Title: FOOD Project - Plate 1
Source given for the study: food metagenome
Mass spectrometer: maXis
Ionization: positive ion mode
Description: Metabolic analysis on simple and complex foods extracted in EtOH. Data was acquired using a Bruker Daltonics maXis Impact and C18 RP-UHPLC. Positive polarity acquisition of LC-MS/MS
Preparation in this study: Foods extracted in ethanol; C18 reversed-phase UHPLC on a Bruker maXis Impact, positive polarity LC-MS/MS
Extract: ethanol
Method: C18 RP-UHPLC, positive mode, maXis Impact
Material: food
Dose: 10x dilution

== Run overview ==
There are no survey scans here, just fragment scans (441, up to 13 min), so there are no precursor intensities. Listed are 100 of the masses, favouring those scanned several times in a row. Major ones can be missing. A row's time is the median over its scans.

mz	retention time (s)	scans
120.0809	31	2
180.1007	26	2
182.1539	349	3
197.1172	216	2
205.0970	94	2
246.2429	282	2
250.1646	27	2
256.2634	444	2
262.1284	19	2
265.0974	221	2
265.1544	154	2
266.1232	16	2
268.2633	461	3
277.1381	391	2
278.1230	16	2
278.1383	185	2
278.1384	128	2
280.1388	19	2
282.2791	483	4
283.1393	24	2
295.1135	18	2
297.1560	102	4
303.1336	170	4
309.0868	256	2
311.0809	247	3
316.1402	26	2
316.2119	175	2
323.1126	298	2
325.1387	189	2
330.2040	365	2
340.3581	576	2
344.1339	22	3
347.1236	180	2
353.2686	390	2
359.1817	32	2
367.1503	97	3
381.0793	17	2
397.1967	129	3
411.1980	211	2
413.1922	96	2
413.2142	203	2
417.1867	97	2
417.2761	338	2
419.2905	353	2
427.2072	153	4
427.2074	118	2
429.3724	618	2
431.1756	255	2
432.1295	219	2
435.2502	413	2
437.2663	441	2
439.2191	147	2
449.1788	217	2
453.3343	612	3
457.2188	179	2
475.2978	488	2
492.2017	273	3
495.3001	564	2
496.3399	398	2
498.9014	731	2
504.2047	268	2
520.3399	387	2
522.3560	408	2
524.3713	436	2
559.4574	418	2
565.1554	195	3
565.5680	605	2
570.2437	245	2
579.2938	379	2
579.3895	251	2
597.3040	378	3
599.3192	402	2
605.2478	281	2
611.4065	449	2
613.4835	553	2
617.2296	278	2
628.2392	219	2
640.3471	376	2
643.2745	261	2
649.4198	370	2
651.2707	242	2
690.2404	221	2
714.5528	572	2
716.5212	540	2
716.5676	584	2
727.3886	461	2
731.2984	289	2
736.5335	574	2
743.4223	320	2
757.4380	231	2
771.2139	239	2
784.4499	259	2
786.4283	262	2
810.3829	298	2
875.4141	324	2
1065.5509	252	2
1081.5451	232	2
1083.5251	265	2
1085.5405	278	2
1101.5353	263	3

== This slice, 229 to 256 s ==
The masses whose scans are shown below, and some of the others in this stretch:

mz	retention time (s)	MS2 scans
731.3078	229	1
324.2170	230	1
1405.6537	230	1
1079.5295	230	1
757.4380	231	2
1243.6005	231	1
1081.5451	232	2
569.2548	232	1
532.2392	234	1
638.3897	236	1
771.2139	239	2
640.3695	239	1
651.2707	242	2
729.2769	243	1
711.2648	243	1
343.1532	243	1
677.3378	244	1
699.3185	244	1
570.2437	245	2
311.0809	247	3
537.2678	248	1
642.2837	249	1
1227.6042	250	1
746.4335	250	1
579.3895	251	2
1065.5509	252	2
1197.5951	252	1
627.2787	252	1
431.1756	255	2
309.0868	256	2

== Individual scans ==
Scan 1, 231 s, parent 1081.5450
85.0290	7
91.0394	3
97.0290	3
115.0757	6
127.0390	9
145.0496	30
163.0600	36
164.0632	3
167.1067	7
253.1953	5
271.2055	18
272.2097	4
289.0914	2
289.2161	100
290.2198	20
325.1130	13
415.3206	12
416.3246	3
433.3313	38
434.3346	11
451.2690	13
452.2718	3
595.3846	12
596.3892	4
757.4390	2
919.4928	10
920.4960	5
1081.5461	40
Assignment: The ion is C51H85O24+.
Fragment ions: 1081.5461 C51H85O24+ precursor | 919.4928 C45H75O19+ | 595.3846 C33H55O9+ | 451.2690 C25H39O7+ | 433.3313 C27H45O4+ | 415.3206 C27H43O3+ | 325.1130 C12H21O10+ | 289.2161 C19H29O2+ | 271.2055 C19H27O+ | 253.1953 C19H25+ | 167.1067 C10H15O2+ | 163.0600 C6H11O5+ | 145.0496 C6H9O4+ | 127.0390 C6H7O3+ | 115.0757 C6H11O2+ | 85.0290 C4H5O2+

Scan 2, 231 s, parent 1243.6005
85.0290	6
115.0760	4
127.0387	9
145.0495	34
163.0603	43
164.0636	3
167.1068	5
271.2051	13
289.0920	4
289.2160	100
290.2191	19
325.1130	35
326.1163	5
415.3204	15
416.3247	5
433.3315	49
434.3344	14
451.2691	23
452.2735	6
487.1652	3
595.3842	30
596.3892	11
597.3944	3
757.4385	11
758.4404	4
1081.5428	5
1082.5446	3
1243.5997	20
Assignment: Tentatively CC1CCC2(OC1)OC1CC3C4CCC5CC(OC6OC(CO)C(O)C(OC7OC(CO)C(OC8OC(CO)C(O)C(OC9OC(CO)C(O)C(O)C9O)C8OC8OC(CO)C(O)C(O)C8O)C(O)C7O)C6O)C(O)CC5(C)C4CCC3(C)C1C2C or a related isomer (C57H94O29, [M+H]+). Likely class: Steroids and steroid derivatives.
Fragment ions: 1243.5997 C57H95O29+ precursor | 1081.5428 C51H85O24+ | 757.4385 C39H65O14+ | 451.2691 C25H39O7+ | 433.3315 C27H45O4+ | 415.3204 C27H43O3+ | 325.1130 C12H21O10+ | 289.2160 C19H29O2+ | 289.0920 C12H17O8+ | 271.2051 C19H27O+ | 167.1068 C10H15O2+ | 163.0603 C6H11O5+ | 145.0495 C6H9O4+ | 127.0387 C6H7O3+ | 115.0760 C6H11O2+ | 85.0290 C4H5O2+

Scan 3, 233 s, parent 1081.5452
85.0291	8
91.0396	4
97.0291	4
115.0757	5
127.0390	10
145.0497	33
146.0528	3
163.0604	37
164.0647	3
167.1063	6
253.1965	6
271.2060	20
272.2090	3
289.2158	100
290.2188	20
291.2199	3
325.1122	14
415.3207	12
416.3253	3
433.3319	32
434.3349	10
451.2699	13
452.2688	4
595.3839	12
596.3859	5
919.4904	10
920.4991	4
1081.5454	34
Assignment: The ion is C51H85O24+. Likely class: Steroids and steroid derivatives.
Fragment ions: 1081.5454 C51H85O24+ precursor | 919.4904 C45H75O19+ | 595.3839 C33H55O9+ | 451.2699 C25H39O7+ | 433.3319 C27H45O4+ | 415.3207 C27H43O3+ | 325.1122 C12H21O10+ | 289.2158 C19H29O2+ | 271.2060 C19H27O+ | 167.1063 C10H15O2+ | 163.0604 C6H11O5+ | 145.0497 C6H9O4+ | 127.0390 C6H7O3+ | 115.0757 C6H11O2+ | 91.0396 C3H7O3+ | 85.0291 C4H5O2+

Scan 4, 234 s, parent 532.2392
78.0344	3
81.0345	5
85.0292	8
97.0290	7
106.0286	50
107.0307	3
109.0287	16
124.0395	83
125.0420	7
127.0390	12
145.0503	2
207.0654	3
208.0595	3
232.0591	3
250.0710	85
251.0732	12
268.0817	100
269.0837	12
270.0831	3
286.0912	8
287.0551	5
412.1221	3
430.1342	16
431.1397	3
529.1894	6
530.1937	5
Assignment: C24H38NO12+; most likely C24H37NO12 as [M+H]+. No structure assigned.
Fragment ions: 430.1342 C18H24NO11+ | 287.0551 C15H11O6+ | 268.0817 C12H14NO6+ | 250.0710 C12H12NO5+ | 127.0390 C6H7O3+ | 124.0395 C6H6NO2+ | 109.0287 C6H5O2+ | 106.0286 C6H4NO+ | 97.0290 C5H5O2+ | 85.0292 C4H5O2+ | 81.0345 C5H5O+

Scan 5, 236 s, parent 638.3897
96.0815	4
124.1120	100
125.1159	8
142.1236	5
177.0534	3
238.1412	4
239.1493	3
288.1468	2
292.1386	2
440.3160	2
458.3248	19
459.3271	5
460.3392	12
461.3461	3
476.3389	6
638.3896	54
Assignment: Tentative formulas, best first: C34H56NO10+ 0.85. Under C34H56NO10+: assigned product ions: 476.3389 C28H46NO5+, 142.1236 C8H16NO+, 124.1120 C8H14N+, 96.0815 C6H10N+.

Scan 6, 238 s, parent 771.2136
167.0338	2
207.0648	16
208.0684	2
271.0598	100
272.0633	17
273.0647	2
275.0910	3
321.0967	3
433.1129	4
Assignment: The ion is C37H39O18+. Likely class: Flavonoids.
Fragment ions: 271.0598 C15H11O5+ | 207.0648 C11H11O4+

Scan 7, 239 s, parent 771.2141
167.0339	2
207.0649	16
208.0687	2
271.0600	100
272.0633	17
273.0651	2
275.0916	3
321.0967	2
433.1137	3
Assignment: The ion is C37H39O18+. Likely class: Flavonoids.
Fragment ions: 271.0600 C15H11O5+ | 207.0649 C11H11O4+

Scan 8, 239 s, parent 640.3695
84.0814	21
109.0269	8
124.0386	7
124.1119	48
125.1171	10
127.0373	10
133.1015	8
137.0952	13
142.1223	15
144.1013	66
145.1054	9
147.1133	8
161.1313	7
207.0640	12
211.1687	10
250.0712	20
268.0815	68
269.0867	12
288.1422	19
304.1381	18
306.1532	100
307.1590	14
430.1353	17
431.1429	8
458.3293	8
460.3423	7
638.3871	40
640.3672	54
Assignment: By mass alone: 147.1133 C6H15N2O2+, 133.1015 C10H13+, 124.1119 C8H14N+, 84.0814 C5H10N+. Often a marker: 84.0814 (lysine or pipecolate immonium); isomers are possible.

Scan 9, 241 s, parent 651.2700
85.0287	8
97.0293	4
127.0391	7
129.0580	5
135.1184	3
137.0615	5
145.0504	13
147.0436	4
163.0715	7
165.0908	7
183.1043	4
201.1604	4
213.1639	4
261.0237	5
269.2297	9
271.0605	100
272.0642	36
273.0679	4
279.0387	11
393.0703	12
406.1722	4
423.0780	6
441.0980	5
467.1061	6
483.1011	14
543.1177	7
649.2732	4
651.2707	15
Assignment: By mass alone: 127.0391 C6H7O3+, 85.0287 C4H5O2+.

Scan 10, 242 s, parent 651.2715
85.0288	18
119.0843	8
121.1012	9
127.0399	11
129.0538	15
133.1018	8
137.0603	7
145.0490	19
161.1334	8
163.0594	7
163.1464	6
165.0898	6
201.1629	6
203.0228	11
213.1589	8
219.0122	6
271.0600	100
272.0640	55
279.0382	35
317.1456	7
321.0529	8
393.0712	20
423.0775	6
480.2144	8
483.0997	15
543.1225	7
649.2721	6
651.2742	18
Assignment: By mass alone: 137.0603 C8H9O2+, 133.1018 C10H13+, 121.1012 C9H13+, 85.0288 C4H5O2+.

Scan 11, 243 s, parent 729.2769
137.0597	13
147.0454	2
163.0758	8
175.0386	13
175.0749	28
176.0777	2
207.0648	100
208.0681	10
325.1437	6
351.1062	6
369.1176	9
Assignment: The ion is C37H45O15+.
Fragment ions: 369.1176 C17H21O9+ | 325.1437 C20H21O4+ | 207.0648 C11H11O4+ | 175.0749 C11H11O2+ | 175.0386 C10H7O3+ | 163.0758 C10H11O2+ | 137.0597 C8H9O2+

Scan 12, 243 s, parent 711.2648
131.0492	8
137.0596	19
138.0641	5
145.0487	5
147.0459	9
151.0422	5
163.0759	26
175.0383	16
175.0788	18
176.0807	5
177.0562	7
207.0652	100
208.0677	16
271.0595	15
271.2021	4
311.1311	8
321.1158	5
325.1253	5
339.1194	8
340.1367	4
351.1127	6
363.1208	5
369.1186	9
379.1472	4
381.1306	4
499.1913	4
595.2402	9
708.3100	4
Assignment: The ion is C37H43O14+. This ion alone may not settle the call.
Fragment ions: 595.2402 C29H39O13+ | 499.1913 C34H27O4+ | 379.1472 C30H19+ | 369.1186 C17H21O9+ | 351.1127 C10H23O13+ | 271.0595 C15H11O5+ | 207.0652 C11H11O4+ | 175.0383 C10H7O3+ | 163.0759 C10H11O2+ | 137.0596 C8H9O2+ | 131.0492 C9H7O+

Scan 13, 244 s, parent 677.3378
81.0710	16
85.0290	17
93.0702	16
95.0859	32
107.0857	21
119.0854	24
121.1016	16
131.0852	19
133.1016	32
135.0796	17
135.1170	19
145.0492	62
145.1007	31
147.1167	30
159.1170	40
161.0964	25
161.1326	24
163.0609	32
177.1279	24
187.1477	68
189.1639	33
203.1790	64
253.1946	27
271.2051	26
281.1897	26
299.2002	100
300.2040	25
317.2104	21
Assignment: The ion is C32H53O15+.
Fragment ions: 317.2104 C20H29O3+ | 299.2002 C20H27O2+ | 281.1897 C20H25O+ | 271.2051 C19H27O+ | 253.1946 C19H25+ | 203.1790 C15H23+ | 189.1639 C14H21+ | 187.1477 C14H19+ | 177.1279 C12H17O+ | 163.0609 C6H11O5+ | 161.1326 C12H17+ | 161.0964 C11H13O+ | 159.1170 C12H15+ | 147.1167 C11H15+ | 145.1007 C11H13+ | 145.0492 C6H9O4+ | 135.1170 C10H15+ | 133.1016 C10H13+ | 131.0852 C10H11+ | 121.1016 C9H13+ | 119.0854 C9H11+ | 107.0857 C8H11+ | 95.0859 C7H11+ | 93.0702 C7H9+ | 85.0290 C4H5O2+

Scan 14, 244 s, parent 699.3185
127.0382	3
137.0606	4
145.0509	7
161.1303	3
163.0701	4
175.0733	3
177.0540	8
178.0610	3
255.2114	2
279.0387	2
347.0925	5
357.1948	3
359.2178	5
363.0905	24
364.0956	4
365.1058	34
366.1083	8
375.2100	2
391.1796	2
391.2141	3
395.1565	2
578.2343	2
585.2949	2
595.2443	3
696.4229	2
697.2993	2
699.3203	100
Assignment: C32H52NaO15+; most likely C32H52O15 as [M+Na]+. No structure assigned. This ion alone may not settle the call.
Fragment ions: 699.3203 C32H52NaO15+ precursor | 395.1565 C16H27O11+ | 365.1058 C12H22NaO11+ | 363.0905 C12H20NaO11+ | 347.0925 C21H15O5+ | 255.2114 C19H27+ | 177.0540 C10H9O3+ | 175.0733 C9H12NaO2+ | 137.0606 C8H9O2+ | 127.0382 C6H7O3+

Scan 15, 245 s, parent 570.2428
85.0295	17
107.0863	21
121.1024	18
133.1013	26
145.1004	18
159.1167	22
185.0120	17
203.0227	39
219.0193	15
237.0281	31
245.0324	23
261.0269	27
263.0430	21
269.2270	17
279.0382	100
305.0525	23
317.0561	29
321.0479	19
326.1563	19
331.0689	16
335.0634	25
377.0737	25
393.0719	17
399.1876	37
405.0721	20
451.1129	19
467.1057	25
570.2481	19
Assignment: By mass alone: 159.1167 C12H15+, 133.1013 C10H13+, 107.0863 C8H11+.

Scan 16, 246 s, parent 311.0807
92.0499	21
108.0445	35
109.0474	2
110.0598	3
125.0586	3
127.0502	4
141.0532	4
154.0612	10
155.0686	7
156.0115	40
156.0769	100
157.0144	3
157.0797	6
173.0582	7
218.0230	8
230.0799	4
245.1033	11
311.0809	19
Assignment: [M+H]+ of C12H14N4O4S, probably Sulfadimethoxine, COc1cc(NS(=O)(=O)c2ccc(N)cc2)nc(OC)n1. Likely class: Benzene and substituted derivatives.
Fragment ions: 311.0809 C12H15N4O4S+ precursor | 245.1033 C12H13N4O2+ (loss of H2O2S) | 218.0230 C6H8N3O4S+ (*S(=O)(=O)Nc1cc(OC)nc(OC)n1) | 156.0769 C6H10N3O2+ (*Nc1cc(OC)nc(OC)n1) | 156.0115 C6H6NO2S+ (*S(=O)(=O)c1ccc(N)cc1) | 154.0612 C6H8N3O2+ (*Nc1cc(OC)nc(OC)n1) | 108.0445 C6H6NO+ | 92.0499 C6H6N+ (*c1ccc(N)cc1)
Possible structures for C12H14N4O4S [M+H]+ (probability): Sulfadimethoxine, COc1cc(NS(=O)(=O)c2ccc(N)cc2)nc(OC)n1, p=79% | sulphamoprine, COc1cc(OC)nc(NS(=O)(=O)c2ccc(N)cc2)n1, p=9% | Sulfadoxine, COc1ncnc(NS(=O)(=O)c2ccc(N)cc2)c1OC, p=5% | none of these, p=7%

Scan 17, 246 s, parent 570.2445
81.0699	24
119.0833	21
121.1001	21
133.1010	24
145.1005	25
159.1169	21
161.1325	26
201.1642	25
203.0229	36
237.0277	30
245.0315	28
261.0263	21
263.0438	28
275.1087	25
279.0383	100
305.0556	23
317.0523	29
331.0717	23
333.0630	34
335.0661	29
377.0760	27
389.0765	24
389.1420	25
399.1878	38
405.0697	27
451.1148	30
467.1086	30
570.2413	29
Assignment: By mass alone: 161.1325 C12H17+, 159.1169 C12H15+, 133.1010 C10H13+, 81.0699 C6H9+.

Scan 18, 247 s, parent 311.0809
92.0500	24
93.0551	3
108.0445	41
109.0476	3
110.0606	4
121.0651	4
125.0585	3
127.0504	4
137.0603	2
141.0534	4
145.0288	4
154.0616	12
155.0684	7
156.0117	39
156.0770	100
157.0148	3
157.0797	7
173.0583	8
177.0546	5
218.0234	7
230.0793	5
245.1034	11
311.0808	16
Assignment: [M+H]+ of C12H14N4O4S, probably Sulfadimethoxine, COc1cc(NS(=O)(=O)c2ccc(N)cc2)nc(OC)n1. Likely class: Benzene and substituted derivatives.
Fragment ions: 311.0808 C12H15N4O4S+ precursor | 245.1034 C12H13N4O2+ (loss of H2O2S) | 218.0234 C6H8N3O4S+ (*S(=O)(=O)Nc1cc(OC)nc(OC)n1) | 177.0546 C10H9O3+ | 156.0770 C6H10N3O2+ (*Nc1cc(OC)nc(OC)n1) | 156.0117 C6H6NO2S+ (*S(=O)(=O)c1ccc(N)cc1) | 154.0616 C6H8N3O2+ (*Nc1cc(OC)nc(OC)n1) | 127.0504 C5H7N2O2+ | 121.0651 C8H9O+ | 110.0606 C6H8NO+ | 108.0445 C6H6NO+ | 92.0500 C6H6N+ (*c1ccc(N)cc1)
Possible structures for C12H14N4O4S [M+H]+ (probability): Sulfadimethoxine, COc1cc(NS(=O)(=O)c2ccc(N)cc2)nc(OC)n1, p=79% | sulphamoprine, COc1cc(OC)nc(NS(=O)(=O)c2ccc(N)cc2)n1, p=9% | Sulfadoxine, COc1ncnc(NS(=O)(=O)c2ccc(N)cc2)c1OC, p=5% | none of these, p=7%

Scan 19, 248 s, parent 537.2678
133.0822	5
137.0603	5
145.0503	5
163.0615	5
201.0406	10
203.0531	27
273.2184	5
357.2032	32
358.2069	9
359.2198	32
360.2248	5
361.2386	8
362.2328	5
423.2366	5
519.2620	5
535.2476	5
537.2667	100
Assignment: C26H42NaO10+; most likely C26H42O10 as [M+Na]+. No structure assigned.
Fragment ions: 537.2667 C26H42NaO10+ precursor | 423.2366 C21H36NaO7+ | 361.2386 C22H33O4+ | 359.2198 C20H32NaO4+ | 357.2032 C20H30NaO4+ | 273.2184 C17H30NaO+ | 203.0531 C6H12NaO6+ | 201.0406 C8H9O6+ | 145.0503 C6H9O4+ | 137.0603 C8H9O2+

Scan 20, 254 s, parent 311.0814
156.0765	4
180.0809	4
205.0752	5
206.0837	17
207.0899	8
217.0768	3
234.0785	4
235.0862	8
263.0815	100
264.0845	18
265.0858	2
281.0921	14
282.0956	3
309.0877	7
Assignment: The ion is C12H15N4O4S+.

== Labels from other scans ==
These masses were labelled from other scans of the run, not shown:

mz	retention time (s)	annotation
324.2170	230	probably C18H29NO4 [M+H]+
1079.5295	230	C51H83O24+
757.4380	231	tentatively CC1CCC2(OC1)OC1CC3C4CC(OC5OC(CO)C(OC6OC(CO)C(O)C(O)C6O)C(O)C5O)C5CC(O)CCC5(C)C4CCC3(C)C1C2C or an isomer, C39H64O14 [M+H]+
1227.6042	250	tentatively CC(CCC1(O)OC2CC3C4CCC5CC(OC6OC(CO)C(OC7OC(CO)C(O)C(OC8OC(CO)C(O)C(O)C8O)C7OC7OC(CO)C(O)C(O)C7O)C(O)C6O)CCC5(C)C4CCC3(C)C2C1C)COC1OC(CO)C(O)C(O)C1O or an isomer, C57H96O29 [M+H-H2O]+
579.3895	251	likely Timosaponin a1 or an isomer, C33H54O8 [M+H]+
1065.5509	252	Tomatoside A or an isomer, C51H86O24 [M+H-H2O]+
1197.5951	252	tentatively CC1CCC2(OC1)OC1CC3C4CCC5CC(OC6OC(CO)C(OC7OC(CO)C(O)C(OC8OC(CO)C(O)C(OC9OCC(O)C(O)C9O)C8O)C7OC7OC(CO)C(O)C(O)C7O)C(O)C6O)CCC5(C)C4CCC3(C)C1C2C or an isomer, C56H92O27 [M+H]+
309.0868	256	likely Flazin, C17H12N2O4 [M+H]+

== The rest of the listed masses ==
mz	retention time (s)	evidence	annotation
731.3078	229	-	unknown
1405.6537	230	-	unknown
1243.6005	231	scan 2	tentatively CC1CCC2(OC1)OC1CC3C4CCC5CC(OC6OC(CO)C(O)C(OC7OC(CO)C(OC8OC(CO)C(O)C(OC9OC(CO)C(O)C(O)C9O)C8OC8OC(CO)C(O)C(O)C8O)C(O)C7O)C6O)C(O)CC5(C)C4CCC3(C)C1C2C or an isomer, C57H94O29 [M+H]+
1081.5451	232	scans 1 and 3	C51H85O24+
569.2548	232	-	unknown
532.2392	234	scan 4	probably C24H37NO12 [M+H]+
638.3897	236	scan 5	unknown
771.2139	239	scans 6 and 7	C37H39O18+
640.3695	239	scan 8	unknown
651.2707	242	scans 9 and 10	unknown
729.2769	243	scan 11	C37H45O15+
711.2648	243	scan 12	probably C37H43O14+
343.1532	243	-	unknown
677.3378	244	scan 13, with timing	probably [M+H]+ of the molecule that gives 699.3185 (C32H52O15)
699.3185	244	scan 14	probably C32H52O15 [M+Na]+
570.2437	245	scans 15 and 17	unknown
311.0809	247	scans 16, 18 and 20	likely Sulfadimethoxine, C12H14N4O4S [M+H]+, often an added standard
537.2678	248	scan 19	probably C26H42O10 [M+Na]+
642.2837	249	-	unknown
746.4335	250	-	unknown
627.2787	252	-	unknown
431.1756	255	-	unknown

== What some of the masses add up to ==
- At 244 s, 2 masses probably come from one molecule, C32H52O15: 699.3185 [M+Na]+ and 677.3378 [M+H]+.